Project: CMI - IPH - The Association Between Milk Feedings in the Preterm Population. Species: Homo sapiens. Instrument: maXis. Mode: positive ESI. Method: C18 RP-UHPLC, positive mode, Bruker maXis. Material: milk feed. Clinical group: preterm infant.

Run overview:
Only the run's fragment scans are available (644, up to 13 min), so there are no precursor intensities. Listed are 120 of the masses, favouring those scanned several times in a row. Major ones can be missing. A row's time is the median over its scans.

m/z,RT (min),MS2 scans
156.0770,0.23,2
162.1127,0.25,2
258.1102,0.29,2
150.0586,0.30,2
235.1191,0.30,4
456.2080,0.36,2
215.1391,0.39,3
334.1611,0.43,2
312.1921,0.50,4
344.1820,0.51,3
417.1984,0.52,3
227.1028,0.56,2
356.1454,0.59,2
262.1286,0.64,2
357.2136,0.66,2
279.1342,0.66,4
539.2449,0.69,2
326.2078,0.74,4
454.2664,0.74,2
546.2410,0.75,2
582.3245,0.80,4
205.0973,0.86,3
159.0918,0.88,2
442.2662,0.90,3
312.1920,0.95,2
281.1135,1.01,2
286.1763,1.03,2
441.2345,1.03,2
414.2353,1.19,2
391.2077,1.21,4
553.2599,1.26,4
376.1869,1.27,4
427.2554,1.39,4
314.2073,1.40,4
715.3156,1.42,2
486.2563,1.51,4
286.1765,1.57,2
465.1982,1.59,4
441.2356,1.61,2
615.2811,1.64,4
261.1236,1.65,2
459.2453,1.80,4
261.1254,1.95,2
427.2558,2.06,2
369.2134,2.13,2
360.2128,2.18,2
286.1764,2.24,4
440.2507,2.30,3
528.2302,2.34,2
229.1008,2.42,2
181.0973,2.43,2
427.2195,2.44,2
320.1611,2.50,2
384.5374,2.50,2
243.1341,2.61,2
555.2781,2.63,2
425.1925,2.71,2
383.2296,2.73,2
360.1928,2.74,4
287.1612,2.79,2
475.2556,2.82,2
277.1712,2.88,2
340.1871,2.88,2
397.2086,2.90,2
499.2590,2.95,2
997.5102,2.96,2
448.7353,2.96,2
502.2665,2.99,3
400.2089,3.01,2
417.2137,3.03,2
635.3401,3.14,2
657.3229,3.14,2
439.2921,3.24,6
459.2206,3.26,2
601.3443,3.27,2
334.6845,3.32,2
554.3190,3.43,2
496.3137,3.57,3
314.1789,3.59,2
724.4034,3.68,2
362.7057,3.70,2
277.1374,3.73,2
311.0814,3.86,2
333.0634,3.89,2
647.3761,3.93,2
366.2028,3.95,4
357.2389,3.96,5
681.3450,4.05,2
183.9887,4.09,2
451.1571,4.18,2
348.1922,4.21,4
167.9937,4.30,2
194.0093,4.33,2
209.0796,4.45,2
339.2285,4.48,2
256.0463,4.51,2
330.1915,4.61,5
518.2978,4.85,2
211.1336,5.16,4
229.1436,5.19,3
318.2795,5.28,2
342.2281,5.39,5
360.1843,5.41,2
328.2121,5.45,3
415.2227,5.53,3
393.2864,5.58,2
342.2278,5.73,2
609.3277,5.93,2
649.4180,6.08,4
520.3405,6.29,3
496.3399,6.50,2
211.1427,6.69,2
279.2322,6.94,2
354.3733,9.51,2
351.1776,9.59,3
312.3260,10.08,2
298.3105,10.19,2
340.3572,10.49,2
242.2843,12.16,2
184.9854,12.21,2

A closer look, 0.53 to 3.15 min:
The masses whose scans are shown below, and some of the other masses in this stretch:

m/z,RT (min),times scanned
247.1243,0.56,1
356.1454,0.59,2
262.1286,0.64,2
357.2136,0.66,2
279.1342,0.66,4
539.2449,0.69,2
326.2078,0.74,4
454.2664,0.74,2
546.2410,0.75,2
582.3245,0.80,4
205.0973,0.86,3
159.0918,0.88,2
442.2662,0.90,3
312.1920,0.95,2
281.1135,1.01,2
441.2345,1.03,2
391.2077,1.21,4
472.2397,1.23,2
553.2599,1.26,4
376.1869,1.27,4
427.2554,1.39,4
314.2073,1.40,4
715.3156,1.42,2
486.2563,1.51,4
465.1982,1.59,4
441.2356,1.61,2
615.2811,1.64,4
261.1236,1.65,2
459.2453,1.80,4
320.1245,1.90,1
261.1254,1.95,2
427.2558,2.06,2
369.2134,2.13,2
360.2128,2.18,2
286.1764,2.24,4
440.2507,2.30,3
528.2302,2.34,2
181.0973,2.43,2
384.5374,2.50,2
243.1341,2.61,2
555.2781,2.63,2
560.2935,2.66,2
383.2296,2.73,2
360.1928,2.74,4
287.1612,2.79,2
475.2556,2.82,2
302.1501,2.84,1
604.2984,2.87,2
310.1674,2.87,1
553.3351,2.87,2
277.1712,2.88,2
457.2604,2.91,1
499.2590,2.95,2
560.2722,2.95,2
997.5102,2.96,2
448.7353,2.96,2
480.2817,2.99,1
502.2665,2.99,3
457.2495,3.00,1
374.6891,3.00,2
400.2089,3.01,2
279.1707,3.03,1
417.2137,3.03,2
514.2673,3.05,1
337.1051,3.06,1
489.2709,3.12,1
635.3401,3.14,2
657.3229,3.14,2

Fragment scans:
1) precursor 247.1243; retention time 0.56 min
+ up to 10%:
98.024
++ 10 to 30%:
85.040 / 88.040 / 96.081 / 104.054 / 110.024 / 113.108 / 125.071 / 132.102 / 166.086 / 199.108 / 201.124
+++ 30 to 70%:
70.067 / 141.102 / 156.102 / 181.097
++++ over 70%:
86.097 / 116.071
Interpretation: Low-mass fragments fit 156.102 C8H14NO2+, 141.102 C7H13N2O+, 125.071 C6H9N2O+, 116.071 C5H10NO2+, 86.097 C5H12N+. Commonly read as 86.097 (leucine or isoleucine immonium), though other structures fit.

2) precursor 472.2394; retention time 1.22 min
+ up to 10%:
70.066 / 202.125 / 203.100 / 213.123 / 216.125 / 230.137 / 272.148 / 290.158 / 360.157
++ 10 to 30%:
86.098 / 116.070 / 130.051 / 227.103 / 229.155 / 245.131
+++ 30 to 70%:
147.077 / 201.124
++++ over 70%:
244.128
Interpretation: Peaks explained: 229.155 C11H21N2O3+, 201.124 C9H17N2O3+, 147.077 C5H11N2O3+. Likely formula C20H33N5O8 ([M+H]+, ion C20H34N5O8+). Class: Polypeptides.

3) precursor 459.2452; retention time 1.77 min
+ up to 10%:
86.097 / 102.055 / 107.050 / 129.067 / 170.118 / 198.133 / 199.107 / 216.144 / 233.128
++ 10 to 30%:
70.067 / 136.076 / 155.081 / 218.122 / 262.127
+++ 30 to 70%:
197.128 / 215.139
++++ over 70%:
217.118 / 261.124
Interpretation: Peaks explained: 217.118 C9H17N2O4+, 215.139 C10H19N2O3+, 197.128 C10H17N2O2+. Likely formula C20H34N4O8 ([M+H]+, ion C20H35N4O8+).
Chance of each structure for C20H34N4O8 [M+H]+: CCC(C)C(NC(=O)C(N)CCC(=O)O)C(=O)N1CCCC1C(=O)NC(C(=O)O)C(C)O (in silico): 0.09; CC(C)CC(NC(=O)C(N)CCC(=O)O)C(=O)N1CCCC1C(=O)NC(C(=O)O)C(C)O (in silico): 0.06; other: 0.85

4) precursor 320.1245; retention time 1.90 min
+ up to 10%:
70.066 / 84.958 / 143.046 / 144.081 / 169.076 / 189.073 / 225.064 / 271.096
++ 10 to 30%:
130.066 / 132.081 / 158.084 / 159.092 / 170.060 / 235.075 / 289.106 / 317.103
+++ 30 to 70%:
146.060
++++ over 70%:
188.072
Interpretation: Fragment formulas: 188.072 C11H10NO2+, 159.092 C10H11N2+, 146.060 C9H8NO+, 130.066 C9H8N+. Likely formula C15H17N3O5 ([M+H]+, ion C15H18N3O5+).
Chance of each structure for C15H17N3O5 [M+H]+: aspartyltryptophan, NC(CC(=O)O)C(=O)NC(Cc1c[nH]c2ccccc12)C(=O)O: 0.21; other: 0.79

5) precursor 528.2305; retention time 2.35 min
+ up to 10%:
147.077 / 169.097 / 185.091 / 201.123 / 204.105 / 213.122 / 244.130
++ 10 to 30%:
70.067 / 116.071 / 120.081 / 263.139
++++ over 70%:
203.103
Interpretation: Formula candidates: C22H34N5O10+ 0.10. Low-mass fragments fit 169.097 C8H13N2O2+, 120.081 C8H10N+, 116.071 C5H10NO2+.

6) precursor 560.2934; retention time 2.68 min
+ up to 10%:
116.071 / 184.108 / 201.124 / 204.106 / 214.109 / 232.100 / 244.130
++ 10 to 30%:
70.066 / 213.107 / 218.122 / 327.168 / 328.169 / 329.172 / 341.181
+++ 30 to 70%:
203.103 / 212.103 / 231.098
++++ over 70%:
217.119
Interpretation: Likely formula C24H41N5O10 ([M+H]+, ion C24H42N5O10+).
Chance of each structure for C24H41N5O10 [M+H]+: CCC(C)C(NC(=O)C(CCC(=O)O)NC(=O)C(N)C(C)O)C(=O)N1CCCC1C(=O)NC(C(=O)O)C(C)O (in silico): 0.12; CC(C)CC(NC(=O)C(CCC(=O)O)NC(=O)C(N)C(C)O)C(=O)N1CCCC1C(=O)NC(C(=O)O)C(C)O (in silico): 0.07; other: 0.81

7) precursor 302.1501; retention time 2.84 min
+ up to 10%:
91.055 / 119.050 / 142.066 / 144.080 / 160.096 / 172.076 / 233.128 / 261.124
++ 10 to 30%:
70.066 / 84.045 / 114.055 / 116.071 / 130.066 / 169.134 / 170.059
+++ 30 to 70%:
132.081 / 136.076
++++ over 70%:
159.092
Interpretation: Assigned ions: 159.092 C10H11N2+, 136.076 C8H10NO+. Likely trp-pro, NC(Cc1c[nH]c2ccccc12)C(=O)N1CCCC1C(=O)O or a close isomer (C16H19N3O3, [M+H]+).

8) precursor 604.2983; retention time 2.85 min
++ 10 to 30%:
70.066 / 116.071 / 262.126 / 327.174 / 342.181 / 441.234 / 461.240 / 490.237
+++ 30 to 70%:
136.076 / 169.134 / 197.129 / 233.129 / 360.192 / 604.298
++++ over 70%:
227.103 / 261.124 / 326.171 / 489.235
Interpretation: Fragments: 489.235 C24H33N4O7+, 326.171 C15H24N3O5+, 261.124 C14H17N2O3+, 233.129 C13H17N2O2+, 227.103 C10H15N2O4+, 169.134 C9H17N2O+. Likely beta-casochemotide-1, CC(C)C(NC(=O)C1CCCN1C(=O)C(N)Cc1ccc(O)cc1)C(=O)NC(CCC(=O)O)C(=O)N1CCCC1C(=O)O or a close isomer (C29H41N5O9, [M+H]+). Class: Polypeptides.

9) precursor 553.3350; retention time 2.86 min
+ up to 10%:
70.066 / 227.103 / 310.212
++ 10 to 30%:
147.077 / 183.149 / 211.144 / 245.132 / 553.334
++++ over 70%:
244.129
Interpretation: Assigned product ions: 310.212 C16H28N3O3+, 244.129 C10H18N3O4+, 227.103 C10H15N2O4+, 211.144 C11H19N2O2+, 183.149 C10H19N2O+, 147.077 C5H11N2O3+. Tentatively CC(C)CC(N)C(=O)N1CCCC1C(=O)NC(C(=O)N1CCCC1C(=O)NC(CCC(N)=O)C(=O)O)C(C)C or a related isomer (C26H44N6O7, [M+H]+).

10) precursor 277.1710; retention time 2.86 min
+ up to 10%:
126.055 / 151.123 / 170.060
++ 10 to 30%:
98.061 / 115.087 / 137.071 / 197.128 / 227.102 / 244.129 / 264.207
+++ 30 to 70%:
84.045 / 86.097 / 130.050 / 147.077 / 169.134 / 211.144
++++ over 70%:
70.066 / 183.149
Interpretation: Low-mass fragments fit 169.134 C9H17N2O+, 115.087 C5H11N2O+, 98.061 C5H8NO+.

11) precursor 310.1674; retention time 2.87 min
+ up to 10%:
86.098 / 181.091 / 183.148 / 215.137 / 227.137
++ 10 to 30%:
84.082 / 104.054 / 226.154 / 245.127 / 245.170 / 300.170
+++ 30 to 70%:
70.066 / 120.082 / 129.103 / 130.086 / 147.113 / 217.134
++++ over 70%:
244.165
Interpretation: Low-mass fragments fit 130.086 C6H12NO2+, 120.082 C8H10N+. Commonly read as 120.082 (phenylalanine immonium), though other structures fit.

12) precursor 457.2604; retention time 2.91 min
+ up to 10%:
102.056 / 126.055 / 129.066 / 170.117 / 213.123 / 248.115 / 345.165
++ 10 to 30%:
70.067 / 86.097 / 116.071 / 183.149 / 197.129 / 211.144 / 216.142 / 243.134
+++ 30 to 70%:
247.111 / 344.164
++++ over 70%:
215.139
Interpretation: Low-mass fragments fit 129.066 C5H9N2O2+, 126.055 C6H8NO2+, 116.071 C5H10NO2+, 102.056 C4H8NO2+, 86.097 C5H12N+.

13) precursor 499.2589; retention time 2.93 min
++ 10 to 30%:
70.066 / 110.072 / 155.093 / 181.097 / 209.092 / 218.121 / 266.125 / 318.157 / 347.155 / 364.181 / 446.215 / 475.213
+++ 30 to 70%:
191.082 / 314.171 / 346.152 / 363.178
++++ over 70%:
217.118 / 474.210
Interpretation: Low-mass fragments fit 155.093 C6H11N4O+, 110.072 C5H8N3+. Commonly read as 110.072 (histidine immonium), though other structures fit.

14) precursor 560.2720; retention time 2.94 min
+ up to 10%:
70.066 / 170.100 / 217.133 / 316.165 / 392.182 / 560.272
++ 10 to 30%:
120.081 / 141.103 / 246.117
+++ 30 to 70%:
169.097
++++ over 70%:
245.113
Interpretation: Fragment formulas: 245.113 C10H17N2O5+, 169.097 C8H13N2O2+, 141.103 C7H13N2O+, 120.081 C8H10N+. Likely CC(N)C(=O)N1CCCC1C(=O)NC(Cc1ccccc1)C(=O)N1CCCC1C(=O)NC(CCC(=O)O)C(=O)O or a close isomer (C27H37N5O8, [M+H]+). Class: Polypeptides.

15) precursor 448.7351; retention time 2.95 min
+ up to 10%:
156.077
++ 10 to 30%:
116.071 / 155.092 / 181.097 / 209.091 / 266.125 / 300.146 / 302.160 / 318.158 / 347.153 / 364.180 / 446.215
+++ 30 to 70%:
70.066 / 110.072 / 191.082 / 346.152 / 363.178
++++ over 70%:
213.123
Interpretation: Low-mass fragments fit 156.077 C6H10N3O2+, 116.071 C5H10NO2+, 110.072 C5H8N3+. Commonly read as 110.072 (histidine immonium), though other structures fit.

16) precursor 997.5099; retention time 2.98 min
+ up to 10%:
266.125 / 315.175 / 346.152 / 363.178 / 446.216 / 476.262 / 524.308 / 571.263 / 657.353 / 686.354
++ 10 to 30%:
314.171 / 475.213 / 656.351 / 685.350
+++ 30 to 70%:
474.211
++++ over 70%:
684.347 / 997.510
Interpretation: Assigned product ions: 363.178 C16H23N6O4+, 346.152 C16H20N5O4+, 314.171 C14H24N3O5+. Likely formula C46H68N12O13 ([M+H]+, ion C46H69N12O13+).
Chance of each structure for C46H68N12O13 [M+H]+: CC(C)CC(NC(=O)C1CCCN1C(=O)C(CCC(N)=O)NC(=O)C(Cc1cnc[nH]1)NC(=O)C1CCCN1C(=O)C1CCC(=O)N1)C(=O)N1CCCC1C(=O)N1CCCC1C(=O)NC(C(=O)O)C(C)O (in silico): 0.08; CCC(C)C(NC(=O)C1CCCN1C(=O)C(CCC(N)=O)NC(=O)C(Cc1cnc[nH]1)NC(=O)C1CCCN1C(=O)C1CCC(=O)N1)C(=O)N1CCCC1C(=O)N1CCCC1C(=O)NC(C(=O)O)C(C)O (in silico): 0.03; other: 0.89

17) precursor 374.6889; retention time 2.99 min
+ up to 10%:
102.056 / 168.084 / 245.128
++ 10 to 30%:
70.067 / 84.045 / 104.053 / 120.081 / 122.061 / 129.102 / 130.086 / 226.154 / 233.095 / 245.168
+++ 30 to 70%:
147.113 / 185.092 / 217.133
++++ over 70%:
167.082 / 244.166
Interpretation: Low-mass fragments fit 167.082 C8H11N2O2+, 147.113 C6H15N2O2+, 130.086 C6H12NO2+, 129.102 C6H13N2O+, 120.081 C8H10N+. Commonly read as 120.081 (phenylalanine immonium), though other structures fit.

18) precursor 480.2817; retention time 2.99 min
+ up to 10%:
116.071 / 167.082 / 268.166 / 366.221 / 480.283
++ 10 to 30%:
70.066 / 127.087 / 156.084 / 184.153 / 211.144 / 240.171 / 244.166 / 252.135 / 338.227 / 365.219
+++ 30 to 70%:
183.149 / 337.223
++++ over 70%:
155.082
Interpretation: Fragments: 365.219 C18H29N4O4+, 337.223 C17H29N4O3+, 252.135 C12H18N3O3+, 240.171 C12H22N3O2+, 183.149 C10H19N2O+, 155.082 C7H11N2O2+. Tentatively CCC(C)C(NC(=O)C1CCCN1C(=O)CNC(=O)C1CCCN1)C(=O)N1CCCC1C(=O)O or a related isomer (C23H37N5O6, [M+H]+).

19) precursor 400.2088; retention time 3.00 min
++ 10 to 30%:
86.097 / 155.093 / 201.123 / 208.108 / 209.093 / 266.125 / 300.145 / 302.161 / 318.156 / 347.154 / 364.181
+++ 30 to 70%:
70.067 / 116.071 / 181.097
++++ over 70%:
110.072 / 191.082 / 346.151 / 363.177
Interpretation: Low-mass fragments fit 155.093 C6H11N4O+, 116.071 C5H10NO2+, 110.072 C5H8N3+. Commonly read as 110.072 (histidine immonium), though other structures fit.

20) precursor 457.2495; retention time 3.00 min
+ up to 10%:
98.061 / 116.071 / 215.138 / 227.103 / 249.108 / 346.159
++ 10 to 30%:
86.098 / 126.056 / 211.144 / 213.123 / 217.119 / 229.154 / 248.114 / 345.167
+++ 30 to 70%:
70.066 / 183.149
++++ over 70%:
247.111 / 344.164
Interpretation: Low-mass fragments fit 126.056 C6H8NO2+, 116.071 C5H10NO2+.

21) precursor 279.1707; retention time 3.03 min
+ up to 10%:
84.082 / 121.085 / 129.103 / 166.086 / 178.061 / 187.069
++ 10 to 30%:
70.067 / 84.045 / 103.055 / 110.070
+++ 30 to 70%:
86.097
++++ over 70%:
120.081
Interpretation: Assigned product ions: 120.081 C8H10N+, 103.055 C8H7+, 86.097 C5H12N+, 84.045 C4H6NO+. Tentatively H-Leu-Phe-OH, CC(C)CC(N)C(=O)NC(Cc1ccccc1)C(=O)O or a related isomer (C15H22N2O3, [M+H]+).
Chance of each structure for C15H22N2O3 [M+H]+: H-Leu-Phe-OH, CC(C)CC(N)C(=O)NC(Cc1ccccc1)C(=O)O: 0.30; Phenylalanylisoleucine, CCC(C)C(NC(=O)C(N)Cc1ccccc1)C(=O)O: 0.11; H-Ile-Phe, CCC(C)C(N)C(=O)NC(Cc1ccccc1)C(=O)O: 0.08; H-Phe-Leu-OH, CC(C)CC(NC(=O)C(N)Cc1ccccc1)C(=O)O: 0.03; other: 0.48

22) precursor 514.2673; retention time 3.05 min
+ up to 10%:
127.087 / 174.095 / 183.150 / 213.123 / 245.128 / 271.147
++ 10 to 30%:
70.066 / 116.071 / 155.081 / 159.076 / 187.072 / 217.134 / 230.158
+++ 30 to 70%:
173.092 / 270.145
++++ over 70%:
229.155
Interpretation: Low-mass fragments fit 173.092 C7H13N2O3+, 159.076 C6H11N2O3+, 155.081 C7H11N2O2+, 116.071 C5H10NO2+.

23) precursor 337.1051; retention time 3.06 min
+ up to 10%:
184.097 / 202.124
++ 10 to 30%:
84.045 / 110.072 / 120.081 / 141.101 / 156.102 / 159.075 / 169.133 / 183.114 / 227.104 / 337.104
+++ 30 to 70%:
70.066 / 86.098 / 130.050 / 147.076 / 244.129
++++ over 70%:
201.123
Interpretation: Low-mass fragments fit 156.102 C8H14NO2+, 147.076 C5H11N2O3+, 130.050 C5H8NO3+, 120.081 C8H10N+, 110.072 C5H8N3+.

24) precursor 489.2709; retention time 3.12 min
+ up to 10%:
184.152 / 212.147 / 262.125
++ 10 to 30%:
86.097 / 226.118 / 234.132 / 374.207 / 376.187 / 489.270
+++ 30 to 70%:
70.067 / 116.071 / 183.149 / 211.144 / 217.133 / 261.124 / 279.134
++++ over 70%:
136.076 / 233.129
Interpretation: Fragments: 261.124 C14H17N2O3+, 233.129 C13H17N2O2+, 217.133 C13H17N2O+, 211.144 C11H19N2O2+, 183.149 C10H19N2O+, 136.076 C8H10NO+. Tentatively CC(C)CC(N)C(=O)N1CCCC1C(=O)NC(Cc1ccc(O)cc1)C(=O)N1CCCC1C(=O)O or a related isomer (C25H36N4O6, [M+H]+).
Chance of each structure for C25H36N4O6 [M+H]+: CC(C)CC(N)C(=O)N1CCCC1C(=O)NC(Cc1ccc(O)cc1)C(=O)N1CCCC1C(=O)O: 0.34; CCC(C)C(N)C(=O)N1CCCC1C(=O)NC(Cc1ccc(O)cc1)C(=O)N1CCCC1C(=O)O (in silico): 0.06; other: 0.60

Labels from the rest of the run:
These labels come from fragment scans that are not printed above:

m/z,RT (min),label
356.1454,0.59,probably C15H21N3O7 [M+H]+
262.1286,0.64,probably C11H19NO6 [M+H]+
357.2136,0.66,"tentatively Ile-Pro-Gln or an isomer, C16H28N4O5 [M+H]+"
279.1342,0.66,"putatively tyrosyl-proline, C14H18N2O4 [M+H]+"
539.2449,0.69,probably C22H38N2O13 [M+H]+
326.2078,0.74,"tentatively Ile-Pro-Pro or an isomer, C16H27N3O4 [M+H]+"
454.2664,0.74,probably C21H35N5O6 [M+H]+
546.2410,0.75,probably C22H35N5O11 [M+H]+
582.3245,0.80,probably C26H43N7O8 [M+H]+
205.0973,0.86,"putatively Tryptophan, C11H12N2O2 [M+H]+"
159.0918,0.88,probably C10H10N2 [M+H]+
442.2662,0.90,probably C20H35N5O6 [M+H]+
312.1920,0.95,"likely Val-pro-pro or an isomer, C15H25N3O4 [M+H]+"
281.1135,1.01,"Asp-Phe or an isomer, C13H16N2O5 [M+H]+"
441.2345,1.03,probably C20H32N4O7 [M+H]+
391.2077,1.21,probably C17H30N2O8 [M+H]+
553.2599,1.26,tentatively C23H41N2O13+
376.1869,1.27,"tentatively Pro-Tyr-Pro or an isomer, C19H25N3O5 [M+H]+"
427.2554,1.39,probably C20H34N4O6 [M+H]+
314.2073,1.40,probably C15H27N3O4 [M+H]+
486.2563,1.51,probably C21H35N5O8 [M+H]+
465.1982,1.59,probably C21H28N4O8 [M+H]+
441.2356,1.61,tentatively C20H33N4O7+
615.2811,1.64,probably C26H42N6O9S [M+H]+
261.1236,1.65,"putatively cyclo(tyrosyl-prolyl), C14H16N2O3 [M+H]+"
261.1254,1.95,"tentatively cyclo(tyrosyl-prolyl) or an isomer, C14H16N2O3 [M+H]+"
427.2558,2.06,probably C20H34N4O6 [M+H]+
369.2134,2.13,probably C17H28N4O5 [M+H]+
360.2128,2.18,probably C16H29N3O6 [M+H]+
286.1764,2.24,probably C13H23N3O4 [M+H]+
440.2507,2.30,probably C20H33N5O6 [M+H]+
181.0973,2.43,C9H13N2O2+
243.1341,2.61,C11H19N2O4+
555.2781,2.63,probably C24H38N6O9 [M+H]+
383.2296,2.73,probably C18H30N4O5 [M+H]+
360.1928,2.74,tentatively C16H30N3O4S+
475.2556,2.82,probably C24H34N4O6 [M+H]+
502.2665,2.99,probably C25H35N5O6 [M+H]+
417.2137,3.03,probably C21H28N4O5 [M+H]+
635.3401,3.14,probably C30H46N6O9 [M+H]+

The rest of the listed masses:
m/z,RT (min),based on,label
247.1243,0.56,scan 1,unlabelled
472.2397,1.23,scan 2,probably C20H33N5O8 [M+H]+
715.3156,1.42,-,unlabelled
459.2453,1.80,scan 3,probably C20H34N4O8 [M+H]+
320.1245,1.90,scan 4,probably C15H17N3O5 [M+H]+
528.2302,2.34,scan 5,unlabelled
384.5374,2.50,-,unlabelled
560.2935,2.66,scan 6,probably C24H41N5O10 [M+H]+
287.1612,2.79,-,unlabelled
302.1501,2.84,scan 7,"likely trp-pro or an isomer, C16H19N3O3 [M+H]+"
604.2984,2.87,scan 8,"likely beta-casochemotide-1 or an isomer, C29H41N5O9 [M+H]+"
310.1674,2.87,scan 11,unlabelled
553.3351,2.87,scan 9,"tentatively CC(C)CC(N)C(=O)N1CCCC1C(=O)NC(C(=O)N1CCCC1C(=O)NC(CCC(N)=O)C(=O)O)C(C)C or an isomer, C26H44N6O7 [M+H]+"
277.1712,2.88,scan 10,unlabelled
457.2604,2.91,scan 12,unlabelled
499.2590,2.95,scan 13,unlabelled
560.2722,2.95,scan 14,"likely CC(N)C(=O)N1CCCC1C(=O)NC(Cc1ccccc1)C(=O)N1CCCC1C(=O)NC(CCC(=O)O)C(=O)O or an isomer, C27H37N5O8 [M+H]+"
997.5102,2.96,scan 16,probably C46H68N12O13 [M+H]+
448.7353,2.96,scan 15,unlabelled
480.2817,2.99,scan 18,"tentatively CCC(C)C(NC(=O)C1CCCN1C(=O)CNC(=O)C1CCCN1)C(=O)N1CCCC1C(=O)O or an isomer, C23H37N5O6 [M+H]+"
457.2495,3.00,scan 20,unlabelled
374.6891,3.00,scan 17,unlabelled
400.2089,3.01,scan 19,unlabelled
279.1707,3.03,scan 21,"tentatively H-Leu-Phe-OH or an isomer, C15H22N2O3 [M+H]+"
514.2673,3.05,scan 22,unlabelled
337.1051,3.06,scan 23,unlabelled
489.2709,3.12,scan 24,"tentatively CC(C)CC(N)C(=O)N1CCCC1C(=O)NC(Cc1ccc(O)cc1)C(=O)N1CCCC1C(=O)O or an isomer, C25H36N4O6 [M+H]+"
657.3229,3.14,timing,probably [M+Na]+ of the molecule that gives 635.3401 (C30H46N6O9)

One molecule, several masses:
- At 3.14 min, 2 masses probably come from one molecule, C30H46N6O9: 635.3401 [M+H]+ and 657.3229 [M+Na]+.